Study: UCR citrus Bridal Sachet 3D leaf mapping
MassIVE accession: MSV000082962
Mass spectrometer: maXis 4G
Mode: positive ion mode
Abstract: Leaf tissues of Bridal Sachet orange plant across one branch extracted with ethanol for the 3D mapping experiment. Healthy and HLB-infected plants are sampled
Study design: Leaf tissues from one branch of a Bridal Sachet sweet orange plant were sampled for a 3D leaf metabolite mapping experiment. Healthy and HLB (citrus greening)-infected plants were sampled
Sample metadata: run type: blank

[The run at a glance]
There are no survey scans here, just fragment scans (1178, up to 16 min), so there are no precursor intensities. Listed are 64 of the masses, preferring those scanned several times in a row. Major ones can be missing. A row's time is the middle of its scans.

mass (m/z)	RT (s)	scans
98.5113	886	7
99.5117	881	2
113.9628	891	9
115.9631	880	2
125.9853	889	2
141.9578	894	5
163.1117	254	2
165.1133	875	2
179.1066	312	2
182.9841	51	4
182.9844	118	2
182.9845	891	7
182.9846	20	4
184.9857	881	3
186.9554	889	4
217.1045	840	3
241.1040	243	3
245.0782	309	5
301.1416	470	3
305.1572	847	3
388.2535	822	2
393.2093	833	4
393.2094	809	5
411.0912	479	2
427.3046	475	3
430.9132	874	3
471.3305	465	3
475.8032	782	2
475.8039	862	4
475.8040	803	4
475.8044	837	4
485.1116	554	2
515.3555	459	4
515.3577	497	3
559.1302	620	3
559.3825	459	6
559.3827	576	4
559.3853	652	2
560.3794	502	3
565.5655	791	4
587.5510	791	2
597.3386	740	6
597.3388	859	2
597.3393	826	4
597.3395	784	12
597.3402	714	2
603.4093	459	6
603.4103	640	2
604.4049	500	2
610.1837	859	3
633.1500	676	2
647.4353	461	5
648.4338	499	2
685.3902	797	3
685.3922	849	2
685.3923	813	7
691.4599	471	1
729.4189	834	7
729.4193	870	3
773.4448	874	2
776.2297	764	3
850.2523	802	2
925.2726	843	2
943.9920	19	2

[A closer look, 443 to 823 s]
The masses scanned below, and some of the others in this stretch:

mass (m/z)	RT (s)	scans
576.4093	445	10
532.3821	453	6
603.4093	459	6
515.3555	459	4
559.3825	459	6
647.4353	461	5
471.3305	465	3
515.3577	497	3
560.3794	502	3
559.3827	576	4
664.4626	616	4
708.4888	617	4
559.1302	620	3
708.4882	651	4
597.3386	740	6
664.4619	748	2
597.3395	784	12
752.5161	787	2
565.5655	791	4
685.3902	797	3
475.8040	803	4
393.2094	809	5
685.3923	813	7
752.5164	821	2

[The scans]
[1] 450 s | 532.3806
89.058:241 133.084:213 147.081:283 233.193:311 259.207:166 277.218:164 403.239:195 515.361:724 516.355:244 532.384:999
The ion is C28H54NO8+. Likely class: Benzene and substituted derivatives.
Peak assignments:
532.384 C28H54NO8+ precursor
516.355 C27H50NO8+ (loss of CH4)
515.361 C28H51O8+ (loss of NH3)
277.218 C18H29O2+
259.207 C18H27O+

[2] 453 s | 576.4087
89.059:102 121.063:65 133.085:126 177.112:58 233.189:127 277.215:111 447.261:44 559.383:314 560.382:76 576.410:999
The ion is C30H58NO9+. Likely class: Benzene and substituted derivatives.
Peak assignments:
576.410 C30H58NO9+ precursor
560.382 C29H54NO9+ (loss of CH4)
559.383 C30H55O9+ (loss of NH3)
447.261 C22H39O9+
277.215 C18H29O2+
133.085 C6H13O3+
121.063 C8H9O+
89.059 C4H9O2+

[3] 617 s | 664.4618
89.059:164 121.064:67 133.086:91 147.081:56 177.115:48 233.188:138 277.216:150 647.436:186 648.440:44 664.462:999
The ion is C34H66NO11+. Likely class: Benzene and substituted derivatives.
Peak assignments:
664.462 C34H66NO11+ precursor
647.436 C34H63O11+ (loss of NH3)
277.216 C18H29O2+
133.086 C6H13O3+
121.064 C8H9O+
89.059 C4H9O2+

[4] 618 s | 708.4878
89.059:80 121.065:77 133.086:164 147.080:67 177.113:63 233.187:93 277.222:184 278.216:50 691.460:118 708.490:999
The ion is C36H70NO12+.
Peak assignments:
708.490 C36H70NO12+ precursor
691.460 C36H67O12+ (loss of NH3)
133.086 C6H13O3+
121.065 C8H9O+
89.059 C4H9O2+

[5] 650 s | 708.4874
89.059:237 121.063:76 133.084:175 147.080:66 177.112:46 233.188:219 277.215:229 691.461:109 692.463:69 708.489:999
Ion C36H70NO12+, likely [M+NH4]+ of C36H66O12; structure open.
Possible structures for C36H66O12 [M+NH4]+ (probability):
Octoxynol-11, CC(C)(C)CC(C)(C)c1ccc(OCCOCCOCCOCCOCCOCCOCCOCCOCCOCCOCCO)cc1 51%
CCCCCCCCc1ccc(OCCOCCOCCOCCOCCOCCOCCOCCOCCOCCOCCO)cc1 11%
other 38%
Peak assignments:
708.489 C36H70NO12+ precursor
691.461 C36H67O12+ (loss of NH3)
277.215 C18H29O2+
133.084 C6H13O3+
121.063 C8H9O+
89.059 C4H9O2+

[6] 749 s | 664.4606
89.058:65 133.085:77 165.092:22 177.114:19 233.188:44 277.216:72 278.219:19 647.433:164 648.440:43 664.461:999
Ion C34H66NO11+, likely [M+NH4]+ of C34H62O11; structure open. Likely class: Benzene and substituted derivatives.
Possible structures for C34H62O11 [M+NH4]+ (probability):
Oxtoxynol-10, CC(C)(C)CC(C)(C)c1ccc(OCCOCCOCCOCCOCCOCCOCCOCCOCCOCCO)cc1 59%
CCCCCCCCc1ccc(OCCOCCOCCOCCOCCOCCOCCOCCOCCOCCO)cc1 6%
CCCCCC(C)(C)c1ccc(OCCOCCOCCOCCOCCOCCOCCOCCOCCOCCO)cc1 4%
CC(C)(C)c1ccc(OCCOCCOCCOCCOCCOCCOCCOCCOCCOCCO)c(C(C)(C)C)c1 3%
other 28%
Peak assignments:
664.461 C34H66NO11+ precursor
647.433 C34H63O11+ (loss of NH3)
277.216 C18H29O2+
133.085 C6H13O3+
89.058 C4H9O2+

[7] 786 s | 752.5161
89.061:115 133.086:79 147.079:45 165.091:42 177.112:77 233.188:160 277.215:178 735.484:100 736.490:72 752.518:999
Ion C38H74NO13+, likely [M+NH4]+ of C38H70O13; structure open.
Peak assignments:
735.484 C38H71O13+ (loss of NH3)
277.215 C18H29O2+
133.086 C6H13O3+
89.061 C4H9O2+

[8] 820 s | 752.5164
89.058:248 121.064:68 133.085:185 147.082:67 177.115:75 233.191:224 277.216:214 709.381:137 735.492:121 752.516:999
The ion is C38H74NO13+.
Peak assignments:
735.492 C38H71O13+ (loss of NH3)
277.216 C18H29O2+
133.085 C6H13O3+
121.064 C8H9O+
89.058 C4H9O2+

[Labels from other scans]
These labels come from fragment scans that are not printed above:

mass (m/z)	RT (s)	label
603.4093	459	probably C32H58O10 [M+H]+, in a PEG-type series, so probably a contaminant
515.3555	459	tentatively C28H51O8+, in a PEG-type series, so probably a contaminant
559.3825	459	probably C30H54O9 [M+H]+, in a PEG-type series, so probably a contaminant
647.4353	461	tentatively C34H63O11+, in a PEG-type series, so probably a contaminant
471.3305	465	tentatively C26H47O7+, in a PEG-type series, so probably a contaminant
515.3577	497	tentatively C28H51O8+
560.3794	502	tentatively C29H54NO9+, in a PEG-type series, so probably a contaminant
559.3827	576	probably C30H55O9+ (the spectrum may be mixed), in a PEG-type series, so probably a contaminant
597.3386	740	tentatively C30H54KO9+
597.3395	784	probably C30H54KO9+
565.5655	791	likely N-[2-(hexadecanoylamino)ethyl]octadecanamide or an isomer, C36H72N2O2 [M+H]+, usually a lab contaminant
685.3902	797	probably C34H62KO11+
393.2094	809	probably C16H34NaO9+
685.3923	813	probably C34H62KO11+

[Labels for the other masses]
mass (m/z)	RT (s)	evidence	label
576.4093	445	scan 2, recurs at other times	C30H58NO9+ (perhaps background, or a peak's tail)
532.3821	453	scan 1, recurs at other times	C28H54NO8+ (perhaps background, or a peak's tail)
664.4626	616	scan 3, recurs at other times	C34H66NO11+ (perhaps background, or a peak's tail)
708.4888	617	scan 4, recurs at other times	C36H70NO12+ (perhaps background, or a peak's tail)
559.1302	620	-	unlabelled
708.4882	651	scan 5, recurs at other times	probably C36H66O12 [M+NH4]+ (perhaps background, or a peak's tail)
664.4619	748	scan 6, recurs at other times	probably C34H62O11 [M+NH4]+ (perhaps background, or a peak's tail)
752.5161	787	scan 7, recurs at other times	probably C38H70O13 [M+NH4]+ (perhaps background, or a peak's tail)
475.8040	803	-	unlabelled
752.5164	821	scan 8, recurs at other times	C38H74NO13+ (perhaps background, or a peak's tail)